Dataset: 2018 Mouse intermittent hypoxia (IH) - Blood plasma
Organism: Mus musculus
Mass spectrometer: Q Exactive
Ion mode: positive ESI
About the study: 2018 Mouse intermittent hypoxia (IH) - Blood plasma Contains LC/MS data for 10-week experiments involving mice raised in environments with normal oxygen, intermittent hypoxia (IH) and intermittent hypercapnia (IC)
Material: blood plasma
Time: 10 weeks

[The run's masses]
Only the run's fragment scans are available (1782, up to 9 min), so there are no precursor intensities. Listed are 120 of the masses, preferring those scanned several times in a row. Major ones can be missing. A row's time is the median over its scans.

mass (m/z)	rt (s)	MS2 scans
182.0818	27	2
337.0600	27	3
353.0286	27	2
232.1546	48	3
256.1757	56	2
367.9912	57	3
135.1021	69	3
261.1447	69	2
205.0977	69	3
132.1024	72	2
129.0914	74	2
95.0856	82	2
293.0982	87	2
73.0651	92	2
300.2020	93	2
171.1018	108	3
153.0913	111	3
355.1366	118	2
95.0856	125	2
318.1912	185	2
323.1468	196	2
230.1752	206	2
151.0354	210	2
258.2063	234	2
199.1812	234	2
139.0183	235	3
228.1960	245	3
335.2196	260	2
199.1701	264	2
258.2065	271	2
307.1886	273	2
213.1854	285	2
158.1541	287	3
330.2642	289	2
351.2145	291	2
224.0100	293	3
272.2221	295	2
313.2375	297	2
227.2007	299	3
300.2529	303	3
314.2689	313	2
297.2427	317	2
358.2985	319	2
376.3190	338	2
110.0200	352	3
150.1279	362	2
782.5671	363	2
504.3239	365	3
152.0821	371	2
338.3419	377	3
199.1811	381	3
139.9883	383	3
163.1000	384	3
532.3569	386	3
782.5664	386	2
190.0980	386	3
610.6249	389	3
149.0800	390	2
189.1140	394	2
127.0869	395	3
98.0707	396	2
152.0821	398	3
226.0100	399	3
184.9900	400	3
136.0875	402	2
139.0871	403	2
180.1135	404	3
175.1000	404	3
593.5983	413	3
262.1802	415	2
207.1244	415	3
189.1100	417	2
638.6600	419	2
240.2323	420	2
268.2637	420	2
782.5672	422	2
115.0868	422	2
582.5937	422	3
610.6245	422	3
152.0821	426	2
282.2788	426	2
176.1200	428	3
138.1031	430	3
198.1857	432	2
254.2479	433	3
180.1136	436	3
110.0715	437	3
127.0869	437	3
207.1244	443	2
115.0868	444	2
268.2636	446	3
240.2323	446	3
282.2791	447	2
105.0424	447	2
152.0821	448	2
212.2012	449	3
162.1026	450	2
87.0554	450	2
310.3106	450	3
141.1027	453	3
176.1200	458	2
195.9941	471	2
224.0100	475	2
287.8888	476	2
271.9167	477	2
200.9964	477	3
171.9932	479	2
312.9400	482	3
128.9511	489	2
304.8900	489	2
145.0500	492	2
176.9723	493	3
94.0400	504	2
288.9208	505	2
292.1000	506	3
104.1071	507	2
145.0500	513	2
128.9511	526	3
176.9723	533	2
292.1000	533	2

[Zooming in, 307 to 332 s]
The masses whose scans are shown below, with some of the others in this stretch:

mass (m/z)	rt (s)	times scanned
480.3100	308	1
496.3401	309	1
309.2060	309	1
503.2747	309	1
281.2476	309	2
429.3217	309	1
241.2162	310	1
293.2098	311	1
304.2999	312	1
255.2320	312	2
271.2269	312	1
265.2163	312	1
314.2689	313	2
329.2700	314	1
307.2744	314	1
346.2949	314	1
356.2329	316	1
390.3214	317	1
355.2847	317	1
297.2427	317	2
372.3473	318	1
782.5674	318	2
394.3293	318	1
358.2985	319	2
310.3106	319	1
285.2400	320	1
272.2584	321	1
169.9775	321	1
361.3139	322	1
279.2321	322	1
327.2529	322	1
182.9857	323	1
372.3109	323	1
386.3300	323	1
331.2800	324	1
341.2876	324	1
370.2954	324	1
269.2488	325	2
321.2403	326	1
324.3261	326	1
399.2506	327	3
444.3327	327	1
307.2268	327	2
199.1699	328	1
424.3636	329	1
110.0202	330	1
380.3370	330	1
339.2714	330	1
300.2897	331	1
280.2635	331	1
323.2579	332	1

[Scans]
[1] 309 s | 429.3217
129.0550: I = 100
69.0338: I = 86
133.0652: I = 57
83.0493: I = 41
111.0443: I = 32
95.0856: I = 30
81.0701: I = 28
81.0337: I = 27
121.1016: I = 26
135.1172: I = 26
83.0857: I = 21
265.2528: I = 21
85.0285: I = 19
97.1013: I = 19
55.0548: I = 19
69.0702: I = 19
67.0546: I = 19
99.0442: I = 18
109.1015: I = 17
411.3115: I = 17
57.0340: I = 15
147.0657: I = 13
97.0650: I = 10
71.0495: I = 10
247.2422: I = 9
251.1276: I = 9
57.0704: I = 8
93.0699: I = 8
[M+H]+ of C24H44O6; a weak lead is Sorbitan monooleate, CCCCCCCCC=CCCCCCCCC(=O)OCC(O)C1OCC(O)C1O or something close to it. Confidence 0.65. Class: Fatty Acyls.
Peak assignments:
  55.0548: C4H7+
  57.0340: C3H5O+
  57.0704: C4H9+
  67.0546: C5H7+
  69.0338: C4H5O+
  69.0702: C5H9+
  71.0495: C4H7O+
  81.0337: C5H5O+
  81.0701: C6H9+
  83.0493: C5H7O+
  83.0857: C6H11+
  85.0285: C4H5O2+
  93.0699: C7H9+
  95.0856: C7H11+
  97.0650: C6H9O+
  97.1013: C7H13+
  99.0442: C5H7O2+
  109.1015: C8H13+
  111.0443: C6H7O2+
  121.1016: C9H13+
  129.0550: C6H9O3+
  133.0652: C9H9O+
  135.1172: C10H15+
  147.0657: C6H11O4+
  247.2422: C18H31+
  265.2528: C18H33O+
  411.3115: C24H43O5+ loss of H2O

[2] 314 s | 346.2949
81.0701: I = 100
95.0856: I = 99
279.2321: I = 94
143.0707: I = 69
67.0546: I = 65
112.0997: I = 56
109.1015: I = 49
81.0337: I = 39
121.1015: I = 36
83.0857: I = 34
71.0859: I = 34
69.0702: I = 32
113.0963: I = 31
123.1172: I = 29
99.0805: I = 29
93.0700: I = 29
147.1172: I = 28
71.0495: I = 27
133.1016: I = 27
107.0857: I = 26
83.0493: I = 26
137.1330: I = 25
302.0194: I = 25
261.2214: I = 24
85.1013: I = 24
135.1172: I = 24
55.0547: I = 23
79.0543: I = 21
Likely formula C19H36O4 ([M+NH4]+, ion C19H40NO4+). Confidence 0.76.
Peak assignments:
  55.0547: C4H7+
  67.0546: C5H7+
  69.0702: C5H9+
  71.0495: C4H7O+
  71.0859: C5H11+
  79.0543: C6H7+
  81.0337: C5H5O+
  81.0701: C6H9+
  83.0493: C5H7O+
  83.0857: C6H11+
  85.1013: C6H13+
  93.0700: C7H9+
  95.0856: C7H11+
  99.0805: C6H11O+
  107.0857: C8H11+
  109.1015: C8H13+
  113.0963: C7H13O+
  121.1015: C9H13+
  123.1172: C9H15+
  133.1016: C10H13+
  135.1172: C10H15+
  137.1330: C10H17+
  143.0707: C7H11O3+
  147.1172: C11H15+
  261.2214: C18H29O+
  279.2321: C18H31O2+

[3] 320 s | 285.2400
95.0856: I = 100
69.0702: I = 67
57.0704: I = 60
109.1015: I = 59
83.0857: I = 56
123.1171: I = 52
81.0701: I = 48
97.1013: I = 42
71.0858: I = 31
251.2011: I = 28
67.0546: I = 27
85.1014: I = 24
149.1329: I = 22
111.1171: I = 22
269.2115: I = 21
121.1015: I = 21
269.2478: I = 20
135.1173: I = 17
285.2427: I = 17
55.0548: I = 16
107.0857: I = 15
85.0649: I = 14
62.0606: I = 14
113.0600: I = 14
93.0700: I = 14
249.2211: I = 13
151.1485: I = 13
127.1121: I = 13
Small ions: 85.1014 C6H13+, 85.0649 C5H9O+, 83.0857 C6H11+, 81.0701 C6H9+, 71.0858 C5H11+, 69.0702 C5H9+, 67.0546 C5H7+, 62.0606 C2H8NO+, 57.0704 C4H9+, 55.0548 C4H7+.

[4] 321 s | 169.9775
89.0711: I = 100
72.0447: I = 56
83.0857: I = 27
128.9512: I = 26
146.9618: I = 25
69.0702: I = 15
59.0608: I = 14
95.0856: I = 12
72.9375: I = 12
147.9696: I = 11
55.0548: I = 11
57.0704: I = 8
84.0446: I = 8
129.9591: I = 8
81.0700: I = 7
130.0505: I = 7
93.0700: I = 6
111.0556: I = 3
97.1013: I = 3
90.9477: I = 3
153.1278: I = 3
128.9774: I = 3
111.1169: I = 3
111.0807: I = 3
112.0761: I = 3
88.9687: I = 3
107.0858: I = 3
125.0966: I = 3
No annotation.

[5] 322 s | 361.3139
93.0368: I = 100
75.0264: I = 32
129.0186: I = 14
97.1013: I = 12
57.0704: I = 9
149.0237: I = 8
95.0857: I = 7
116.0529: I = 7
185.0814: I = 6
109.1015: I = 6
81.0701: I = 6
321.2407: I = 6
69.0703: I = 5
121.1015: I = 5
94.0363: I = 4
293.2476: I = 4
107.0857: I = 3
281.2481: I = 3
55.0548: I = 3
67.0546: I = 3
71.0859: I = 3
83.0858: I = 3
Small ions: 129.0186 C5H5O4+, 109.1015 C8H13+, 97.1013 C7H13+, 95.0857 C7H11+, 81.0701 C6H9+, 57.0704 C4H9+.

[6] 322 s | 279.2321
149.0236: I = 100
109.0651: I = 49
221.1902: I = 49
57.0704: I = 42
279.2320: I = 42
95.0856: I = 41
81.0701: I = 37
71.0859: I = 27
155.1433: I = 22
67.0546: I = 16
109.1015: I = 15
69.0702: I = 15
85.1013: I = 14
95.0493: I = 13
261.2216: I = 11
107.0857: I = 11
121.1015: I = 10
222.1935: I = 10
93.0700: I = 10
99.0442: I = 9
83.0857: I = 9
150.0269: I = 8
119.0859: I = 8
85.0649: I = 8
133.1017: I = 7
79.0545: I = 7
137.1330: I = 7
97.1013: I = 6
Ion formula C18H31O2+; adduct and structure open. Confidence 0.99.
Peak assignments:
  57.0704: C4H9+
  67.0546: C5H7+
  69.0702: C5H9+
  71.0859: C5H11+
  79.0545: C6H7+
  81.0701: C6H9+
  83.0857: C6H11+
  85.0649: C5H9O+
  85.1013: C6H13+
  93.0700: C7H9+
  95.0493: C6H7O+
  95.0856: C7H11+
  97.1013: C7H13+
  99.0442: C5H7O2+
  107.0857: C8H11+
  109.0651: C7H9O+
  109.1015: C8H13+
  119.0859: C9H11+
  121.1015: C9H13+
  133.1017: C10H13+
  137.1330: C10H17+
  155.1433: C10H19O+
  221.1902: C15H25O+ loss of C3H6O
  261.2216: C18H29O+ loss of H2O
  279.2320: precursor

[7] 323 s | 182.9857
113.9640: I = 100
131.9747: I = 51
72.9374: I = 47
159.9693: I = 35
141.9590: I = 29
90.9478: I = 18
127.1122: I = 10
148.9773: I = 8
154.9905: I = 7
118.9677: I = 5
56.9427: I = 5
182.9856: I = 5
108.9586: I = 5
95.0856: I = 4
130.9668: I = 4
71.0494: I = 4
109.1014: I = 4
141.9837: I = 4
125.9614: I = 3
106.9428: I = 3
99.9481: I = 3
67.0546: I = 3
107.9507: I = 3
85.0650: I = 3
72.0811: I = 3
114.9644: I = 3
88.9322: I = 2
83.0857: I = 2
Likely inorganic or metal-containing ion. Confidence 0.80.

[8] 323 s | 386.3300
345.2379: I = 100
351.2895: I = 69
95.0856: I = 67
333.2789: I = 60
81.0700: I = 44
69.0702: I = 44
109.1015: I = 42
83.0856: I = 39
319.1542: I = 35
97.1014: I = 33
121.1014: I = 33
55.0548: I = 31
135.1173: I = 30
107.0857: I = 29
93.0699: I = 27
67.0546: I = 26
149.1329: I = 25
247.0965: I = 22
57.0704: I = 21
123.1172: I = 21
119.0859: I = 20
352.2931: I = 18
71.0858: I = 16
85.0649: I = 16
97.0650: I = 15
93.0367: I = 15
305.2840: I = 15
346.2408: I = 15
Small ions: 149.1329 C11H17+, 135.1173 C10H15+, 123.1172 C9H15+, 121.1014 C9H13+, 119.0859 C9H11+, 109.1015 C8H13+, 107.0857 C8H11+, 97.1014 C7H13+, 97.0650 C6H9O+, 95.0856 C7H11+, 93.0699 C7H9+, 85.0649 C5H9O+, 83.0856 C6H11+, 81.0700 C6H9+, 71.0858 C5H11+, 69.0702 C5H9+, 67.0546 C5H7+, 57.0704 C4H9+, 55.0548 C4H7+.

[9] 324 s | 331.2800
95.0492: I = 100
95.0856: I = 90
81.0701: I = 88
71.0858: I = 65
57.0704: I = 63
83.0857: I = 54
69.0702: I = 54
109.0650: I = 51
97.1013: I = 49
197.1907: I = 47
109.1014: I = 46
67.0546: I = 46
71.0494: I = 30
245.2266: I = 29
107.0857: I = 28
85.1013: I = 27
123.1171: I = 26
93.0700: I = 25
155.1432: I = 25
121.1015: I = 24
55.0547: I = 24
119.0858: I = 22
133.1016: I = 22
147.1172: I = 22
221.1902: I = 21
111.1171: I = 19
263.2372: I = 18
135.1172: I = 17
Small ions: 123.1171 C9H15+, 121.1015 C9H13+, 119.0858 C9H11+, 111.1171 C8H15+, 109.1014 C8H13+, 109.0650 C7H9O+, 107.0857 C8H11+, 97.1013 C7H13+, 95.0856 C7H11+, 95.0492 C6H7O+, 93.0700 C7H9+, 85.1013 C6H13+, 83.0857 C6H11+, 81.0701 C6H9+, 71.0858 C5H11+, 71.0494 C4H7O+, 69.0702 C5H9+, 67.0546 C5H7+, 57.0704 C4H9+, 55.0547 C4H7+.

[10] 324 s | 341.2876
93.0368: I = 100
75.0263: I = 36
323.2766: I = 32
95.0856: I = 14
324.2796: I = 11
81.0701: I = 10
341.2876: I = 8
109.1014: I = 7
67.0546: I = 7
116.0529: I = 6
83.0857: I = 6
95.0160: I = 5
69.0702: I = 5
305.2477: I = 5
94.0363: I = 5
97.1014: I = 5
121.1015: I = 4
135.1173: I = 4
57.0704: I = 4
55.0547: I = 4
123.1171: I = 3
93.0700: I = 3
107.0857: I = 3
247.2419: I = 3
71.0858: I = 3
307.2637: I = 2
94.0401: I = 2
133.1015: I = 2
Candidate ion formulas, none certain: C21H41OS+, score 0.24. Losses from the precursor: H2O to 323.2766. Small ions: 109.1014 C8H13+, 95.0856 C7H11+, 83.0857 C6H11+, 81.0701 C6H9+, 69.0702 C5H9+, 67.0546 C5H7+.

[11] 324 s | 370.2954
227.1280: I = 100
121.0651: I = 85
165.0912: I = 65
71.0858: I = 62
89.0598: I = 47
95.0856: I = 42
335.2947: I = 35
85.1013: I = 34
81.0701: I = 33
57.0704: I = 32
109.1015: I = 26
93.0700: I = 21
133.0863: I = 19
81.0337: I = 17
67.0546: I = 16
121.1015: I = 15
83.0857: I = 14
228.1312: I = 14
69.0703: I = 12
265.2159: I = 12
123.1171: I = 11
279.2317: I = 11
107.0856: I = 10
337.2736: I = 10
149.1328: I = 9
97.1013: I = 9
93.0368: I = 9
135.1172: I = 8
Likely formula C21H36O4 ([M+NH4]+, ion C21H40NO4+). This scan alone may not settle the call. Confidence 0.89.
Peak assignments:
  57.0704: C4H9+
  67.0546: C5H7+
  69.0703: C5H9+
  71.0858: C5H11+
  81.0337: C5H5O+
  81.0701: C6H9+
  83.0857: C6H11+
  85.1013: C6H13+
  93.0700: C7H9+
  95.0856: C7H11+
  97.1013: C7H13+
  107.0856: C8H11+
  109.1015: C8H13+
  121.0651: C8H9O+
  121.1015: C9H13+
  123.1171: C9H15+
  135.1172: C10H15+
  149.1328: C11H17+
  165.0912: C10H13O2+
  227.1280: C12H19O4+
  265.2159: C17H29O2+
  279.2317: C18H31O2+ loss of C3H9NO2

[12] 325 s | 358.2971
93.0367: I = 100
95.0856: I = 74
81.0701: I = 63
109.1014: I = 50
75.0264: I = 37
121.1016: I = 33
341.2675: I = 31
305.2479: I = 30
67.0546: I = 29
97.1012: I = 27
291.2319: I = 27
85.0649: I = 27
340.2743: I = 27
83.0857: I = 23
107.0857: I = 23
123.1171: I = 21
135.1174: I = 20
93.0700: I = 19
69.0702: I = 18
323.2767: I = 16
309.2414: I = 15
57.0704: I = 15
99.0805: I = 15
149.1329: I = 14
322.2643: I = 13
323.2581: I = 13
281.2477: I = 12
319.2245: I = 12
Likely formula C20H36O4 ([M+NH4]+, ion C20H40NO4+). Confidence 0.83.
Peak assignments:
  57.0704: C4H9+
  67.0546: C5H7+
  69.0702: C5H9+
  81.0701: C6H9+
  83.0857: C6H11+
  85.0649: C5H9O+
  93.0700: C7H9+
  95.0856: C7H11+
  97.1012: C7H13+
  99.0805: C6H11O+
  107.0857: C8H11+
  109.1014: C8H13+
  121.1016: C9H13+
  123.1171: C9H15+
  135.1174: C10H15+
  149.1329: C11H17+
  281.2477: C18H33O2+ loss of C2H7NO2
  291.2319: C19H31O2+
  305.2479: C20H33O2+ loss of 2 H2O + NH3
  323.2581: C20H35O3+ loss of H2O + NH3

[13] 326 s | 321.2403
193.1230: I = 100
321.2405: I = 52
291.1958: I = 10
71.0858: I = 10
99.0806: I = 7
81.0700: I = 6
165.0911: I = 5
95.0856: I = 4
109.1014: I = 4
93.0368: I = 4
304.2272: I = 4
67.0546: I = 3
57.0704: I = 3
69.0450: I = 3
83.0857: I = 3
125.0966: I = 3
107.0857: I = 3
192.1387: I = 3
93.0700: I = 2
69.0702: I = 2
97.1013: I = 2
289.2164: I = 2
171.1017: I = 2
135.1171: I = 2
Ion formula probably C18H34NaO3+. Some main peaks are unassigned, so the spectrum may be mixed.

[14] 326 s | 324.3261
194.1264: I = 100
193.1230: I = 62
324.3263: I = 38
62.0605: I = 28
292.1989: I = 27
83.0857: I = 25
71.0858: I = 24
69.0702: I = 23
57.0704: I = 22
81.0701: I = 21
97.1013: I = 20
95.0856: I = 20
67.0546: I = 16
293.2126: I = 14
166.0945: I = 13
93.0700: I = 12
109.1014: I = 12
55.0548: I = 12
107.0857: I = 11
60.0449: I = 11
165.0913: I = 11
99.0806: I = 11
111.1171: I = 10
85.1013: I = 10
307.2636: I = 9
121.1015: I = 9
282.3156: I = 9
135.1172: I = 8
Ion formula C21H42NO+; adduct and structure open. This scan alone may not settle the call. Confidence 0.94.
Peak assignments:
  55.0548: C4H7+
  57.0704: C4H9+
  60.0449: C2H6NO+
  62.0605: C2H8NO+
  67.0546: C5H7+
  69.0702: C5H9+
  71.0858: C5H11+
  81.0701: C6H9+
  83.0857: C6H11+
  85.1013: C6H13+
  93.0700: C7H9+
  95.0856: C7H11+
  97.1013: C7H13+
  99.0806: C6H11O+
  107.0857: C8H11+
  109.1014: C8H13+
  111.1171: C8H15+
  121.1015: C9H13+
  135.1172: C10H15+
  282.3156: C19H40N+ loss of C2H2O
  324.3263: precursor

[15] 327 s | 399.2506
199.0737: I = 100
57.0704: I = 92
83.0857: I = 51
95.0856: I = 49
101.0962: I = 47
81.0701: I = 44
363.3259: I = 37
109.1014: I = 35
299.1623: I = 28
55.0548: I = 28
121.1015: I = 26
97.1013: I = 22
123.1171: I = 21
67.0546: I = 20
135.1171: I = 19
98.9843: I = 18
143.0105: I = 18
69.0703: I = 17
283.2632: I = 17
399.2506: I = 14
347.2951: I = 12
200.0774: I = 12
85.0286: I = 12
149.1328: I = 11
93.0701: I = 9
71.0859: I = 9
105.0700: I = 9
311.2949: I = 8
Tentatively Tri(butoxyethyl)phosphate, CCCCOCCOP(=O)(OCCOCCCC)OCCOCCCC (C18H39O7P, [M+H]+). Confidence 0.67.
Candidates for C18H39O7P [M+H]+, with the chance of each:
  67% Tri(butoxyethyl)phosphate, CCCCOCCOP(=O)(OCCOCCCC)OCCOCCCC
  3% tris[2-(2-methylpropoxy)ethyl] phosphate, CC(C)COCCOP(=O)(OCCOCC(C)C)OCCOCC(C)C
  3% tris(2-butan-2-yloxyethyl) phosphate, CCC(C)OCCOP(=O)(OCCOC(C)CC)OCCOC(C)CC
  27% not listed
Peak assignments:
  55.0548: C4H7+
  57.0704: C4H9+
  67.0546: C5H7+
  69.0703: C5H9+
  71.0859: C5H11+
  81.0701: C6H9+
  83.0857: C6H11+
  85.0286: C4H5O2+
  93.0701: C7H9+
  95.0856: C7H11+
  97.1013: C7H13+
  98.9843: H4O4P+
  101.0962: C6H13O+
  105.0700: C8H9+
  109.1014: C8H13+
  121.1015: C9H13+
  123.1171: C9H15+
  135.1171: C10H15+
  143.0105: C2H8O5P+
  149.1328: C11H17+
  199.0737: C6H16O5P+
  299.1623: C12H28O6P+
  399.2506: precursor

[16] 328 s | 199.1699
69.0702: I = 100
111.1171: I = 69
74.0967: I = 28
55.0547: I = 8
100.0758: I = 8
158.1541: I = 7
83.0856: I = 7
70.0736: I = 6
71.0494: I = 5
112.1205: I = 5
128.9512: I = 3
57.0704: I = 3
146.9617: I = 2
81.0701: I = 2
Likely formula C12H22O2 ([M+H]+, ion C12H23O2+). Confidence 0.89.
Peak assignments:
  55.0547: C4H7+
  69.0702: C5H9+
  71.0494: C4H7O+
  83.0856: C6H11+
  111.1171: C8H15+ loss of C4H8O2

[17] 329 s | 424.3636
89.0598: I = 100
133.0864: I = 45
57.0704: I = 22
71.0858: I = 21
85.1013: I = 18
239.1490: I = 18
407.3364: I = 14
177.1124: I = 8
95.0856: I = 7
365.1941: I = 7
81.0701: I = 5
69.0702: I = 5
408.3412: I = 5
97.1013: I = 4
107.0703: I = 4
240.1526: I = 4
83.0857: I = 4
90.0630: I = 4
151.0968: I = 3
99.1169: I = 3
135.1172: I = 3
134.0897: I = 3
[M+NH4]+ of C22H46O6; a weak lead is Laureth-5, CCCCCCCCCCCCOCCOCCOCCOCCOCCO or something close to it. Confidence 0.68.
Peak assignments:
  57.0704: C4H9+
  69.0702: C5H9+
  71.0858: C5H11+
  81.0701: C6H9+
  85.1013: C6H13+
  95.0856: C7H11+
  97.1013: C7H13+
  239.1490: C10H23O6+
  407.3364: C22H47O6+ loss of NH3

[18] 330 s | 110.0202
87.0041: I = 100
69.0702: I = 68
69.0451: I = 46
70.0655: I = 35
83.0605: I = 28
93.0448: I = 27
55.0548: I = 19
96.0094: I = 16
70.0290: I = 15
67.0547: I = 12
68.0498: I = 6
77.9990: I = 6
Small ions: 70.0290 C3H4NO+.

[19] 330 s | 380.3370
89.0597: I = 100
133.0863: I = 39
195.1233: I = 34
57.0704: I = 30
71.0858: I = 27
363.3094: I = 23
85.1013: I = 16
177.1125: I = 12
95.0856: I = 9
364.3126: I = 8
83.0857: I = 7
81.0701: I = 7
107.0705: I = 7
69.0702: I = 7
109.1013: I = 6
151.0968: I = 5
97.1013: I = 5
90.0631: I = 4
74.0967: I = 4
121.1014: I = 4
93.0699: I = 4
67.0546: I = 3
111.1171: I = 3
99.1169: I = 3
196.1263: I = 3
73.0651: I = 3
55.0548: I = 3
Likely 3,6,9,12-Tetraoxatetracosan-1-ol, CCCCCCCCCCCCOCCOCCOCCOCCO or a close isomer (C20H42O5, [M+NH4]+). Confidence 0.78.
Peak assignments:
  57.0704: C4H9+
  69.0702: C5H9+
  71.0858: C5H11+
  81.0701: C6H9+
  83.0857: C6H11+
  85.1013: C6H13+
  95.0856: C7H11+
  97.1013: C7H13+
  107.0705: C4H11O3+
  109.1013: C8H13+
  151.0968: C6H15O4+
  195.1233: C8H19O5+

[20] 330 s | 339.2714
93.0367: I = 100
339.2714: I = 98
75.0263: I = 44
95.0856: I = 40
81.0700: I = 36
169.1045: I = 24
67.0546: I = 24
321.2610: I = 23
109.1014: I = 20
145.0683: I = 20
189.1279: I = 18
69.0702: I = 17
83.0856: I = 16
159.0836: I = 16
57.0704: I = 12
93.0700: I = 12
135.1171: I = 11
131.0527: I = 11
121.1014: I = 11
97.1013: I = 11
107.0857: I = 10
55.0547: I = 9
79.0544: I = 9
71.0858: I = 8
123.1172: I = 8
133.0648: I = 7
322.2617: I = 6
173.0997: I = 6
Candidate ion formulas, none certain: C21H39OS+, score 0.90. Assuming C21H39OS+: fragment formulas: 321.2610 C21H37S+, 173.0997 C9H17OS+, 169.1045 C10H17S+, 159.0836 C8H15OS+, 145.0683 C7H13OS+, 135.1171 C10H15+, 131.0527 C6H11OS+, 123.1172 C9H15+, 121.1014 C9H13+, 109.1014 C8H13+, 107.0857 C8H11+, 97.1013 C7H13+, 95.0856 C7H11+, 93.0700 C7H9+, 93.0367 C3H9OS+, 83.0856 C6H11+, 81.0700 C6H9+, 79.0544 C6H7+, 75.0263 C3H7S+, 71.0858 C5H11+, 69.0702 C5H9+, 67.0546 C5H7+, 57.0704 C4H9+, 55.0547 C4H7+. Losses from the precursor: H2O to 321.2610.

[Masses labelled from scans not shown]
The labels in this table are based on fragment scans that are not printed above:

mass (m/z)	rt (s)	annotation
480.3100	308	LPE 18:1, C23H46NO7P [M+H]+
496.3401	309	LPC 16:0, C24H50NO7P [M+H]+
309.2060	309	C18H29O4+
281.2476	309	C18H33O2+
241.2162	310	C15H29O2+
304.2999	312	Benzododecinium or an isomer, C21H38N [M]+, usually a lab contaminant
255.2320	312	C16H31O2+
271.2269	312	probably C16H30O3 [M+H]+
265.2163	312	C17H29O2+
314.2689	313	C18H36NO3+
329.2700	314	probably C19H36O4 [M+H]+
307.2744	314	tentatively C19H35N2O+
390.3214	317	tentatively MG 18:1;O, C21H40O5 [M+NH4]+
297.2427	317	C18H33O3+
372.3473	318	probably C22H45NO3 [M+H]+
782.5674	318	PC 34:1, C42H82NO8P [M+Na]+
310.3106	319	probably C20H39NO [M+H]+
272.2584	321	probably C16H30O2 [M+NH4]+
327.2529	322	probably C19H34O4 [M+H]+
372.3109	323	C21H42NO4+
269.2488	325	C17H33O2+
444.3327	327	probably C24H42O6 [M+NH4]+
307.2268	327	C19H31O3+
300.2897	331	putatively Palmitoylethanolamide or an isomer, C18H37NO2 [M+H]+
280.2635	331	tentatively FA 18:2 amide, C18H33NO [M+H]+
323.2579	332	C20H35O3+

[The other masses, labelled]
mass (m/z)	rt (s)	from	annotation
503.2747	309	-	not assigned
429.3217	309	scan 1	tentatively Sorbitan monooleate or an isomer, C24H44O6 [M+H]+, usually a lab contaminant
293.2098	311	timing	probably [M+Na]+ of the molecule that gives 271.2269 (C16H30O3)
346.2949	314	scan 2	probably C19H36O4 [M+NH4]+
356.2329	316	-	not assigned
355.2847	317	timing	probably [M+H-H2O]+ of the molecule that gives 390.3214 (tentatively MG 18:1;O)
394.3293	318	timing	probably [M+Na]+ of the molecule that gives 372.3473 (C22H45NO3)
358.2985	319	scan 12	probably C20H36O4 [M+NH4]+
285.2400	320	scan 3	not assigned
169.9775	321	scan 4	not assigned
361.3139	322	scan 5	not assigned
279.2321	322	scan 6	C18H31O2+
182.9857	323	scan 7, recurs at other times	probably an inorganic or metal-containing ion (perhaps background, or a peak's tail)
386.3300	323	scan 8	not assigned
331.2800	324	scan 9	not assigned
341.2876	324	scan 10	not assigned
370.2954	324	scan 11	probably C21H36O4 [M+NH4]+
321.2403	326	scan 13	tentatively C18H34NaO3+ (the spectrum may be mixed)
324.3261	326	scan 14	probably C21H42NO+
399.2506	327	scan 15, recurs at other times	tentatively Tri(butoxyethyl)phosphate, C18H39O7P [M+H]+, usually a lab contaminant (perhaps background, or a peak's tail)
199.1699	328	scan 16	probably C12H22O2 [M+H]+
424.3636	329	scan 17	tentatively Laureth-5 or an isomer, C22H46O6 [M+NH4]+, usually a lab contaminant
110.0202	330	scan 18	not assigned
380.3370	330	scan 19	likely 3,6,9,12-Tetraoxatetracosan-1-ol or an isomer, C20H42O5 [M+NH4]+, usually a lab contaminant
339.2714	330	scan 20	not assigned

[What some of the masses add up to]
- At 312 s, 2 masses probably come from one molecule, C16H30O3: 271.2269 [M+H]+ and 293.2098 [M+Na]+.
- At 317 s, 2 masses probably come from one molecule, tentatively MG 18:1;O (C21H40O5): 390.3214 [M+NH4]+ and 355.2847 [M+H-H2O]+.
- At 318 s, 2 masses probably come from one molecule, C22H45NO3: 372.3473 [M+H]+ and 394.3293 [M+Na]+.